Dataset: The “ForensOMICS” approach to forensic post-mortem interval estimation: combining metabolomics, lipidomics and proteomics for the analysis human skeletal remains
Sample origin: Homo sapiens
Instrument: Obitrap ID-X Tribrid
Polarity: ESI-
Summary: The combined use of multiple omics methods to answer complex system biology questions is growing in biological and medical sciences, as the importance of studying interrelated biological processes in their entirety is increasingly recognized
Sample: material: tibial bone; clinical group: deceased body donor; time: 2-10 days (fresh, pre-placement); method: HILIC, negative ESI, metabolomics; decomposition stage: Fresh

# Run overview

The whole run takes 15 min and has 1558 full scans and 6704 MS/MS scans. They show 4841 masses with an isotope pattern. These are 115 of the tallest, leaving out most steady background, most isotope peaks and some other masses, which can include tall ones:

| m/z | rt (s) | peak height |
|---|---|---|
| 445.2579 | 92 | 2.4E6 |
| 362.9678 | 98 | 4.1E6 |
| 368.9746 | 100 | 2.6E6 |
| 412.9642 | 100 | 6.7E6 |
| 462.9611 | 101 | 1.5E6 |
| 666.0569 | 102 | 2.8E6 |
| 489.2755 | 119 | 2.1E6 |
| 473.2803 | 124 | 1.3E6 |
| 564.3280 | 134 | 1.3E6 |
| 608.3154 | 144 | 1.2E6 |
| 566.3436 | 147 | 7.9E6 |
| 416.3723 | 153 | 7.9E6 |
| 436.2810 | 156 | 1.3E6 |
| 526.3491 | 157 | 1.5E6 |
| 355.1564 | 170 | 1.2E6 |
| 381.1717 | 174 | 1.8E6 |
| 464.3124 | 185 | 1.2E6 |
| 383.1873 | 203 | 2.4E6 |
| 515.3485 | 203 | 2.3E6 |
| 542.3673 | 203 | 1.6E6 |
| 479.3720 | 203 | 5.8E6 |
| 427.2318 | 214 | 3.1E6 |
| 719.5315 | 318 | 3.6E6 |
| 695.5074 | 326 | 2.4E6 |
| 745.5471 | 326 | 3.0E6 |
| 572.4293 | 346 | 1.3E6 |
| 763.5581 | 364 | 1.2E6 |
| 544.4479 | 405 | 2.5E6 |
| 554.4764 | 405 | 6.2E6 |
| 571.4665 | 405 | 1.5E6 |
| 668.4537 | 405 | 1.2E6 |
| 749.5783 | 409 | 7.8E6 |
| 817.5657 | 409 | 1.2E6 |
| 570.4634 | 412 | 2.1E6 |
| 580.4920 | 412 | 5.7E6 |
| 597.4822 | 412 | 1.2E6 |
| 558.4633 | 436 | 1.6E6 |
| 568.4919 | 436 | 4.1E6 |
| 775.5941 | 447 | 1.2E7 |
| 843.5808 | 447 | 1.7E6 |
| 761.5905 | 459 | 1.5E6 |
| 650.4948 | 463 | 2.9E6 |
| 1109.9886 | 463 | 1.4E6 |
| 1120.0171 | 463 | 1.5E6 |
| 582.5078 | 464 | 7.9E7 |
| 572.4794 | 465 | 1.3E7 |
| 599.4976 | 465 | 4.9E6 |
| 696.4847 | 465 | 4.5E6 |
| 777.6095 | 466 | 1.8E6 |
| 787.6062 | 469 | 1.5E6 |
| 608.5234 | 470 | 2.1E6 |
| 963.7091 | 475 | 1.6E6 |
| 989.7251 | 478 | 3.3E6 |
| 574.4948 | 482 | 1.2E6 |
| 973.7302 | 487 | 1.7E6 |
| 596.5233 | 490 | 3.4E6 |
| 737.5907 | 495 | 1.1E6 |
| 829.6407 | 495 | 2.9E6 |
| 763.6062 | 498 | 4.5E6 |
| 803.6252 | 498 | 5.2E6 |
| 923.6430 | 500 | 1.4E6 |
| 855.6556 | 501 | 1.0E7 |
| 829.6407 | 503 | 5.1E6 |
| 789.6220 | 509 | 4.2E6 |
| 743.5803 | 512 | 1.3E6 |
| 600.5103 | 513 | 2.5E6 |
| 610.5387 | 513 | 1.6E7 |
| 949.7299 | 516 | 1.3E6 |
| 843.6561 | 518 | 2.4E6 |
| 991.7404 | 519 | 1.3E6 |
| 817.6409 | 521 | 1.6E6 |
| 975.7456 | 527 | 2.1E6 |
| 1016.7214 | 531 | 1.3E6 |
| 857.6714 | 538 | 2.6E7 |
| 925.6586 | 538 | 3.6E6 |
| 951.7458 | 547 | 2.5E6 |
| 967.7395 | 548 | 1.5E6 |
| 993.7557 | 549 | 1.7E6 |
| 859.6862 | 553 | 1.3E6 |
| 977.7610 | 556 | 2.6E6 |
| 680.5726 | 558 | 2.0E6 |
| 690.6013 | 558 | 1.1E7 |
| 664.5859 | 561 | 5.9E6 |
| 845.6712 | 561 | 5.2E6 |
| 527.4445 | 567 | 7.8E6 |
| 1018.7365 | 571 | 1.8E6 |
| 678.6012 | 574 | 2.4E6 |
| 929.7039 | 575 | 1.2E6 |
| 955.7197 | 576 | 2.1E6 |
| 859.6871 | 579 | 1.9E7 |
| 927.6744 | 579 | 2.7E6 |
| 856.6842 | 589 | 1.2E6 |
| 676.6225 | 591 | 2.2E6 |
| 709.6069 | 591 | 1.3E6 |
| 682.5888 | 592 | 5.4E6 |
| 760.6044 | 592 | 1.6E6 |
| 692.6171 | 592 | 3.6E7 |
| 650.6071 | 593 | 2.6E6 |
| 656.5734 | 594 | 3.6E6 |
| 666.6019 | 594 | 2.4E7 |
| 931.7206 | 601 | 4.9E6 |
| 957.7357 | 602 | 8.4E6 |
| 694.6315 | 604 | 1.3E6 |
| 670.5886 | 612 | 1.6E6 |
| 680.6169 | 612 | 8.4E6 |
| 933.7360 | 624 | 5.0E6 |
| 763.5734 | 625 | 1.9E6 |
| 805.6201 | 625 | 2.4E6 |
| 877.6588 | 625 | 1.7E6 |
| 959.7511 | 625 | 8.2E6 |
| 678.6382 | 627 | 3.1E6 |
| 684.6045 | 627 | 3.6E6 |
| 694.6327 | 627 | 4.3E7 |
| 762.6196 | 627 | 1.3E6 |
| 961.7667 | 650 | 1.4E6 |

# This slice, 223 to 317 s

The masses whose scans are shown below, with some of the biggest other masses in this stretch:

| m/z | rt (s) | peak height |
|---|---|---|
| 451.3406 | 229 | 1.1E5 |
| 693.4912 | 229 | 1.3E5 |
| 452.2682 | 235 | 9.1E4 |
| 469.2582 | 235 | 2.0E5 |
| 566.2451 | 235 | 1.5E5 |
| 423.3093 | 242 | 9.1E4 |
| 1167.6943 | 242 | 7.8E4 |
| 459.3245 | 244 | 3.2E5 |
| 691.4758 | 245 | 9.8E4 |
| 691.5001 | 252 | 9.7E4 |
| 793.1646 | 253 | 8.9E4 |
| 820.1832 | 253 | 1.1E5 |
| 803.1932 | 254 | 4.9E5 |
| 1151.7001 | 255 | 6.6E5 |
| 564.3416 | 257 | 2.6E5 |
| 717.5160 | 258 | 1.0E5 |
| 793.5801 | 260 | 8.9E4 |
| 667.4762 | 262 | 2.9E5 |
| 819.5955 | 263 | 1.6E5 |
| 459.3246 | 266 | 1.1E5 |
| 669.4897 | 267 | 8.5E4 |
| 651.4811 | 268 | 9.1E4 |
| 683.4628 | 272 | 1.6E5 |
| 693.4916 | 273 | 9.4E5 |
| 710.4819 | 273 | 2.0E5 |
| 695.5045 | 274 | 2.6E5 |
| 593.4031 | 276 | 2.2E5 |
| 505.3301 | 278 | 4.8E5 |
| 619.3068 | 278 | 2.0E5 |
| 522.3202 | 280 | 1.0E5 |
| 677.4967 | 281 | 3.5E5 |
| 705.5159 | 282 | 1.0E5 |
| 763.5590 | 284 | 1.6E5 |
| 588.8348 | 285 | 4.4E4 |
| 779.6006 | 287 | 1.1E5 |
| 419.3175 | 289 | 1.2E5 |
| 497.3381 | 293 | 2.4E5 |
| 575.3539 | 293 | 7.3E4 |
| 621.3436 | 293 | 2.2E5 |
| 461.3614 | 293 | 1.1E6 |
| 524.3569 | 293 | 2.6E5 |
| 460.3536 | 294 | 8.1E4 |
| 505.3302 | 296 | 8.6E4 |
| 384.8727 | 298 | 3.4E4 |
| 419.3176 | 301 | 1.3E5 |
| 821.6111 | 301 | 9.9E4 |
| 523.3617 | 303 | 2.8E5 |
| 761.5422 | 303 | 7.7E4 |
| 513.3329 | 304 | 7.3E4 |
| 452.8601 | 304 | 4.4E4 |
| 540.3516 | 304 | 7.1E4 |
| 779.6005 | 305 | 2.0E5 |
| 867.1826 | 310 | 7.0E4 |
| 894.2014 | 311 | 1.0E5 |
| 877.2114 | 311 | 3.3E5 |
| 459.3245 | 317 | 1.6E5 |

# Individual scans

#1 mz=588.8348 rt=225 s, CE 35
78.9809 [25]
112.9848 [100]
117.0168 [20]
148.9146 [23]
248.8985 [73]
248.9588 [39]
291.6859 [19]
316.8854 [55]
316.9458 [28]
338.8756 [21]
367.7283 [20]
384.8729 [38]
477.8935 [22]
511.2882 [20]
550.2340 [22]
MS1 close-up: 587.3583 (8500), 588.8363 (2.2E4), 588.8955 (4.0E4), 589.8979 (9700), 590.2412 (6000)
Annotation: Reads as inorganic or metal-containing ion. (p = 0.80) The spectrum may be mixed.

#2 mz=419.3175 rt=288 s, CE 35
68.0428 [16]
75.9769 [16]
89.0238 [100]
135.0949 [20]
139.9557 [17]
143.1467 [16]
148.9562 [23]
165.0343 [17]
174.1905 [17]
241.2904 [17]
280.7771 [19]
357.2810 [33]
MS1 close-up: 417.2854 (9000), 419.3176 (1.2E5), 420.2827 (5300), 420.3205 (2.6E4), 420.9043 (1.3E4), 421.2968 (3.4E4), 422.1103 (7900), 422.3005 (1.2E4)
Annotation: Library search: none. Candidate ion formulas, none certain: C26H43O4- 0.66. If right, neutral C26H44O4, [M-H]-. Under C26H43O4-: fragment formulas: 357.2810 C24H37O2-, 241.2904 C17H37-, 89.0238 C3H5O3-.

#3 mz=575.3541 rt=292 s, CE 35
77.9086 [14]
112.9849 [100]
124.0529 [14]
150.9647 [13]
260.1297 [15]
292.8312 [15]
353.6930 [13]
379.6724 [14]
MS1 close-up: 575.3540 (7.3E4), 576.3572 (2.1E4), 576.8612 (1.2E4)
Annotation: Ion C31H50F3O6-, likely [M+CF3COO]- of C29H50O4; structure open. Another ion of the same compound would help confirm this. (p = 0.91).
Assigned peaks: 112.9849 = C2F3O2-

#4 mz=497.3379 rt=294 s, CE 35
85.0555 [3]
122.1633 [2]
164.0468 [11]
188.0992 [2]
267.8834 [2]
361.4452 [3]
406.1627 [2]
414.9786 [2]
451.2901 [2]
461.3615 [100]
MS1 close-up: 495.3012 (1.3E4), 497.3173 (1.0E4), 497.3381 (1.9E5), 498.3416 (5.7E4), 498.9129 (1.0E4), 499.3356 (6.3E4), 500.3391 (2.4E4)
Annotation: Elutes with scan 3, and together they fit one molecule, C29H50O4, as [M+CF3COO]- there and [M+Cl]- here. So this ion is probably C29H50ClO4-.
Assigned peaks: 461.3615 = C29H49O4- (HCl lost)

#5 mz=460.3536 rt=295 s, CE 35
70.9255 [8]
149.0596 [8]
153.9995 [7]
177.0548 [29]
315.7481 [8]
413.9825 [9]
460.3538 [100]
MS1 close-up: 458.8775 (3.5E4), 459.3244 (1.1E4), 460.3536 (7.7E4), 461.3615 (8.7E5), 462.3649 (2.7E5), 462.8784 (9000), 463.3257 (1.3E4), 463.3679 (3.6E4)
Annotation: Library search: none. Candidate ion formulas, none certain: C25H51NO4P- 0.59. If right, neutral C25H52NO4P, [M-H]-.

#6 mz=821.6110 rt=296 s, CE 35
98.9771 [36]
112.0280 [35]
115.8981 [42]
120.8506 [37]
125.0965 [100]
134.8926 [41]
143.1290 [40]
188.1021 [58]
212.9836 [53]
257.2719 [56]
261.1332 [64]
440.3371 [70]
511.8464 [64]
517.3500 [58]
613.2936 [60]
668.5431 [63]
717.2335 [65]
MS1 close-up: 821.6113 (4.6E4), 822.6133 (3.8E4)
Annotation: Ion formula probably C48H85O10-. This scan alone may not settle the call. Some main peaks are unassigned, so the spectrum may be mixed.

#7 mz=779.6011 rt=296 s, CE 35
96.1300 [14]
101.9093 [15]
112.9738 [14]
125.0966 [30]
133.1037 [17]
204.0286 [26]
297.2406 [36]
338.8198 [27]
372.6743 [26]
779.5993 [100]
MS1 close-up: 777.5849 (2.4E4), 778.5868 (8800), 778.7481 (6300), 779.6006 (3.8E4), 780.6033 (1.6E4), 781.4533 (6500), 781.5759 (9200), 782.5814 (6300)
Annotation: Composition C46H83O9-; not identified further. This scan alone may not settle the call.

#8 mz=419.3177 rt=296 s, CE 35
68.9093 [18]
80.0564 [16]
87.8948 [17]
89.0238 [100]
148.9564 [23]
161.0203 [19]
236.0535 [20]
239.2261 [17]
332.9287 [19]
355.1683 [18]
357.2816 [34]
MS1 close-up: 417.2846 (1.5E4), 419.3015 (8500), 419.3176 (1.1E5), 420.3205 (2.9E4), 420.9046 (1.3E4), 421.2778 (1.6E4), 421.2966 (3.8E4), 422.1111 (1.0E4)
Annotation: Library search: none. Candidate ion formulas, none certain: C26H43O4- 0.17.

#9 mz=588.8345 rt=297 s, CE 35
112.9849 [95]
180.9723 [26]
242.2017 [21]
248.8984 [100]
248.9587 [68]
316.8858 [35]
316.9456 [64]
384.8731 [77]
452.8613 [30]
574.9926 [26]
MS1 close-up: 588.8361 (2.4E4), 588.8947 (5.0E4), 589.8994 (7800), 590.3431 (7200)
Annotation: Reads as inorganic or metal-containing ion. (p = 0.80) The spectrum may be mixed.

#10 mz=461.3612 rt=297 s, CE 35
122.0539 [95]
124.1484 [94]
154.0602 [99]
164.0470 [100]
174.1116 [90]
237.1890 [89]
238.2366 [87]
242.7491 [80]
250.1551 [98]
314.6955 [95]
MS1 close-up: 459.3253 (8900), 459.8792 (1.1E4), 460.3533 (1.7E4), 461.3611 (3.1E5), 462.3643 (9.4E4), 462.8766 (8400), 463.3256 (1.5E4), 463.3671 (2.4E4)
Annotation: Comes out with scan 3, and together they fit one molecule, C29H50O4, as [M+CF3COO]- there and [M-H]- here. So this ion is probably C29H49O4-.

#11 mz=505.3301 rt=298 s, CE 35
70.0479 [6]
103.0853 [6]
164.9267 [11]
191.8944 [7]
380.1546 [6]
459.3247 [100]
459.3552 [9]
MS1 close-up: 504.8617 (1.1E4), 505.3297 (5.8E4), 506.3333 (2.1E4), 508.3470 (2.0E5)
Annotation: Ion formula probably C33H45O4-. This scan alone may not settle the call. (p = 0.73).
Assigned peaks: 459.3247 = C32H43O2- (CH2O2 lost)

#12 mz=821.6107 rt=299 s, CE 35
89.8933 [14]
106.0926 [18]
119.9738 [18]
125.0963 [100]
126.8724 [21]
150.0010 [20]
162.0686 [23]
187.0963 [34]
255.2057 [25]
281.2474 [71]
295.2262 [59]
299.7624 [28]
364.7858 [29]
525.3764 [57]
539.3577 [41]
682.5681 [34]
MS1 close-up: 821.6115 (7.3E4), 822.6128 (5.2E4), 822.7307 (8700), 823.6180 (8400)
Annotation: Ion formula probably C48H85O10-.
Assigned peaks: 539.3577 = C30H51O8- | 525.3764 = C30H53O7- | 295.2262 = C18H31O3- | 281.2474 = C18H33O2- | 187.0963 = C9H15O4- | 125.0963 = C8H13O-

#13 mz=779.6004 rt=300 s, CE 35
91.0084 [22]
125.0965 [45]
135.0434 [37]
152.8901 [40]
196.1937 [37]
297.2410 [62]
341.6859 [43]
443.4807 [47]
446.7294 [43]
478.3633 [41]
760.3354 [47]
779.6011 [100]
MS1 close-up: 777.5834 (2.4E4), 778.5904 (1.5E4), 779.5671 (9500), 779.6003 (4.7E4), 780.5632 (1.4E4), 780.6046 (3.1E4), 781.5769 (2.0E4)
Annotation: Composition C46H83O9-; not identified further. This scan alone may not settle the call.

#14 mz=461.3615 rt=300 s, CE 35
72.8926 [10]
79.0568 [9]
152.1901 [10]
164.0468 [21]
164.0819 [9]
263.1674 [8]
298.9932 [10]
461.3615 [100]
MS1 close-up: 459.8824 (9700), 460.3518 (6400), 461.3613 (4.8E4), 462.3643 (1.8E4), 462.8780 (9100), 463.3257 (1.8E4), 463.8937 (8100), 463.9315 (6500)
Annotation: Elutes with scan 3, and together they fit one molecule, C29H50O4, as [M+CF3COO]- there and [M-H]- here. That would make the ion C29H49O4-.

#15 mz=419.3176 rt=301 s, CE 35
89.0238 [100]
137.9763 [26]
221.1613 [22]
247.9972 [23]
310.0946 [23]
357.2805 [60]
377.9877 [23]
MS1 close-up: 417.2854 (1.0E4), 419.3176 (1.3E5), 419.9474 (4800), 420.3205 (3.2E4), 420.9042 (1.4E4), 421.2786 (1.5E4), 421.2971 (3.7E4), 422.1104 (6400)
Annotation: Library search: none. Candidate ion formulas, none certain: C26H43O4- 0.60. If right, neutral C26H44O4, [M-H]-. Under C26H43O4-: peaks explained: 357.2805 C24H37O2-, 89.0238 C3H5O3-.

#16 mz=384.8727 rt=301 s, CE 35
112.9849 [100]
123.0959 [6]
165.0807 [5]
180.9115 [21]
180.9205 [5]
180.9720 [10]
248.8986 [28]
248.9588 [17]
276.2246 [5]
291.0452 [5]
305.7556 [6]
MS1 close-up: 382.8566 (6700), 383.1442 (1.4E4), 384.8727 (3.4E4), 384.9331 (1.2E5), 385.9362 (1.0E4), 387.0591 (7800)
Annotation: Reads as inorganic or metal-containing ion. (p = 0.80) The spectrum may be mixed.

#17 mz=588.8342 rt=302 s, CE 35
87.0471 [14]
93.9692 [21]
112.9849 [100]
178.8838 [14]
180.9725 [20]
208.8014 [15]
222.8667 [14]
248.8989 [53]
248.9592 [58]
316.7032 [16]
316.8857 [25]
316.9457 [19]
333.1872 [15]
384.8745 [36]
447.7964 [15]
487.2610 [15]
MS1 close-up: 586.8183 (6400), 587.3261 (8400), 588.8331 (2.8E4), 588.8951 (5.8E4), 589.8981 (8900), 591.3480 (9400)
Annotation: Reads as inorganic or metal-containing ion. (p = 0.80) The spectrum may be mixed.

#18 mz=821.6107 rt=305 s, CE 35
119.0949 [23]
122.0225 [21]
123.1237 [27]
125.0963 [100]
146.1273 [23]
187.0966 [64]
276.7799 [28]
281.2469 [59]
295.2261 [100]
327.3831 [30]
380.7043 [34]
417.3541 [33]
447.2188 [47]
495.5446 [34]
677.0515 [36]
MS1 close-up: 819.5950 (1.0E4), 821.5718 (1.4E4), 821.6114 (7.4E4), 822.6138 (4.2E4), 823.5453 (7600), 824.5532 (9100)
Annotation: Ion formula probably C48H85O10-.
Assigned peaks: 495.5446 = C34H71O- | 295.2261 = C18H31O3- | 281.2469 = C18H33O2- | 187.0966 = C9H15O4- | 125.0963 = C8H13O-

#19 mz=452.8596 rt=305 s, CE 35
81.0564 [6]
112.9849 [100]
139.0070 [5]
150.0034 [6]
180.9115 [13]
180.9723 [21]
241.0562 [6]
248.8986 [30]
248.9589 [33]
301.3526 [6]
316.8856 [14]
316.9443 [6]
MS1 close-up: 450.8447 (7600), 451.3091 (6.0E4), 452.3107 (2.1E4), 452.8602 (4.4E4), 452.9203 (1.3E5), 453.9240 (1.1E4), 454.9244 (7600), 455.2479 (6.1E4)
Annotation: Reads as inorganic or metal-containing ion. (p = 0.80) The spectrum may be mixed.

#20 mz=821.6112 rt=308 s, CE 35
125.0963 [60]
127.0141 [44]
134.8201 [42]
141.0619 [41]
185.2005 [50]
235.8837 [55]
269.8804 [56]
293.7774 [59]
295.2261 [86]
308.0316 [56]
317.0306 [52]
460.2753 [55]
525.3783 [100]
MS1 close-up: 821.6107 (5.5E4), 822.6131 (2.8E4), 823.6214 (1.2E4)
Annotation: Ion formula probably C48H85O10-. This scan alone may not settle the call. Some main peaks are unassigned, so the spectrum may be mixed.

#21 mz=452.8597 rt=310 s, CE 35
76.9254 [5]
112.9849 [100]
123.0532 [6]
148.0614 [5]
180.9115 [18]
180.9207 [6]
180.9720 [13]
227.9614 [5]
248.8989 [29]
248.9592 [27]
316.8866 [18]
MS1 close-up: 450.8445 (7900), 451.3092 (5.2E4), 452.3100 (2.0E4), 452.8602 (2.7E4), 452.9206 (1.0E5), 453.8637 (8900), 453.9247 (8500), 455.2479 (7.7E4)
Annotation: Reads as inorganic or metal-containing ion. (p = 0.80) The spectrum may be mixed.

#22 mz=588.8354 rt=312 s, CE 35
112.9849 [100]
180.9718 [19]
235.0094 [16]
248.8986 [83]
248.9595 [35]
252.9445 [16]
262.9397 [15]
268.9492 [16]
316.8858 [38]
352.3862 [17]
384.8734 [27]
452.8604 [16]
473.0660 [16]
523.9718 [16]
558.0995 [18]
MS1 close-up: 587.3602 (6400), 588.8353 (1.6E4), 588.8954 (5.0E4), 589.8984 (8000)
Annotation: Reads as inorganic or metal-containing ion. (p = 0.80) The spectrum may be mixed.

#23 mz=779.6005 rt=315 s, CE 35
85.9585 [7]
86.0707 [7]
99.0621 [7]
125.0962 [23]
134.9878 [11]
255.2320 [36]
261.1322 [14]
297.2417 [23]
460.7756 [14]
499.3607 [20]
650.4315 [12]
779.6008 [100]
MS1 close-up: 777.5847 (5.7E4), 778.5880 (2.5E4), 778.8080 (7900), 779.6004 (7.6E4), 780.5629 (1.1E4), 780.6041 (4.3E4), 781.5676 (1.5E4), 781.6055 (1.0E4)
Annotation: Ion C46H83O9-, likely [M-H]- of C46H84O9; structure open. This scan alone may not settle the call. (p = 0.91).
Assigned peaks: 779.6008 = C46H83O9- (precursor) | 499.3607 = C28H51O7- | 297.2417 = C18H33O3- | 261.1322 = C12H21O6- | 255.2320 = C16H31O2- | 125.0962 = C8H13O-

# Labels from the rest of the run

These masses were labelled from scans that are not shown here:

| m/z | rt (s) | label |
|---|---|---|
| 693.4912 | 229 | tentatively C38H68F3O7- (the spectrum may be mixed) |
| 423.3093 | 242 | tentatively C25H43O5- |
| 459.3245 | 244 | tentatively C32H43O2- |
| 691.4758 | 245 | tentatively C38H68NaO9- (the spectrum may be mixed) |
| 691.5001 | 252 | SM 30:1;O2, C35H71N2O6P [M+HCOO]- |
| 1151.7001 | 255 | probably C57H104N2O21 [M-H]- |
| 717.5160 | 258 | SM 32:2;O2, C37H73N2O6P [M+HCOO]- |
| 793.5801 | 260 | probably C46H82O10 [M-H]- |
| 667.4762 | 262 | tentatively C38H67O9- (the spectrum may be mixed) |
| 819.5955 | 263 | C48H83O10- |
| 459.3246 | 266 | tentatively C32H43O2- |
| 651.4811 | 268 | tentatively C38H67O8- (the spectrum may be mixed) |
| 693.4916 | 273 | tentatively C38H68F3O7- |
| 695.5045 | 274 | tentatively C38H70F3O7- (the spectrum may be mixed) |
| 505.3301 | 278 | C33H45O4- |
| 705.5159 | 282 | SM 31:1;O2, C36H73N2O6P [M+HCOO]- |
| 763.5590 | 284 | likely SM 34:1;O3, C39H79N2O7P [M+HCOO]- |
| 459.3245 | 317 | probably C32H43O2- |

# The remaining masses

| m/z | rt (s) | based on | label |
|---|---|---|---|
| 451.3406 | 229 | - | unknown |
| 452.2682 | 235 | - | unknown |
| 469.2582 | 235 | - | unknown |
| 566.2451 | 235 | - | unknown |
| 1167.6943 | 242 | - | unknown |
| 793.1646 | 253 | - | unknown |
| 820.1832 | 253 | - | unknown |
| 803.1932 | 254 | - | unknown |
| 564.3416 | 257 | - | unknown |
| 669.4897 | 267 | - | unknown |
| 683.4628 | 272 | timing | probably [M+Cl]- of the molecule that gives 693.4916 (tentatively C37H67F3O5) |
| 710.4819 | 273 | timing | probably [M+NO3]- of the molecule that gives 693.4916 (tentatively C37H67F3O5) |
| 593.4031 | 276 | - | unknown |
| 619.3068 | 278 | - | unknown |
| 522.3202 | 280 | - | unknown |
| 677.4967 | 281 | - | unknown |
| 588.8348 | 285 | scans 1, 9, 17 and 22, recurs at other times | probably an inorganic or metal-containing ion (perhaps background, or a peak's tail) |
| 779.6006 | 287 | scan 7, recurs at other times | probably C46H83O9- (perhaps background, or a peak's tail) |
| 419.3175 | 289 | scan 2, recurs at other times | unknown (perhaps background, or a peak's tail) |
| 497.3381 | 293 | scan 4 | probably C29H50O4 [M+Cl]- |
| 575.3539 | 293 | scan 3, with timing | probably [M+CF3COO]- of the molecule that gives 497.3381 (C29H50O4) |
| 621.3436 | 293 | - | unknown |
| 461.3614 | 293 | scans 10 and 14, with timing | probably [M-H]- of the molecule that gives 497.3381 (C29H50O4) |
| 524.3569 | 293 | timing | probably [M+NO3]- of the molecule that gives 497.3381 (C29H50O4) |
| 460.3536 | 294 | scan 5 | unknown |
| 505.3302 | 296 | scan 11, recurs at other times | tentatively C33H45O4- (perhaps background, or a peak's tail) |
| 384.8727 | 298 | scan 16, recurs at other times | probably an inorganic or metal-containing ion (perhaps background, or a peak's tail) |
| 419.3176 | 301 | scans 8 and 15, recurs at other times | unknown (perhaps background, or a peak's tail) |
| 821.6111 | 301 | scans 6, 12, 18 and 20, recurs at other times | tentatively C48H85O10- (the spectrum may be mixed) (perhaps background, or a peak's tail) |
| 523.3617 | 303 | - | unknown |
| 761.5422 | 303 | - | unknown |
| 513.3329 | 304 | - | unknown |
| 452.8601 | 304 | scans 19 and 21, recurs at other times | probably an inorganic or metal-containing ion (perhaps background, or a peak's tail) |
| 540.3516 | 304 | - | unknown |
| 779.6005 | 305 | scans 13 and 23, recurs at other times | probably C46H84O9 [M-H]- (perhaps background, or a peak's tail) |
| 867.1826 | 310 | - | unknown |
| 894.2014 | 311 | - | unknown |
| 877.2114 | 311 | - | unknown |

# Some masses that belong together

- At 273 s, 3 masses probably come from one molecule, C37H67F3O5: 693.4916 [M+HCOO]-, 683.4628 [M+Cl]- and 710.4819 [M+NO3]-.
- At 293 s, 4 masses probably come from one molecule, C29H50O4: 497.3381 [M+Cl]-, 461.3614 [M-H]-, 524.3569 [M+NO3]- and 575.3539 [M+CF3COO]-.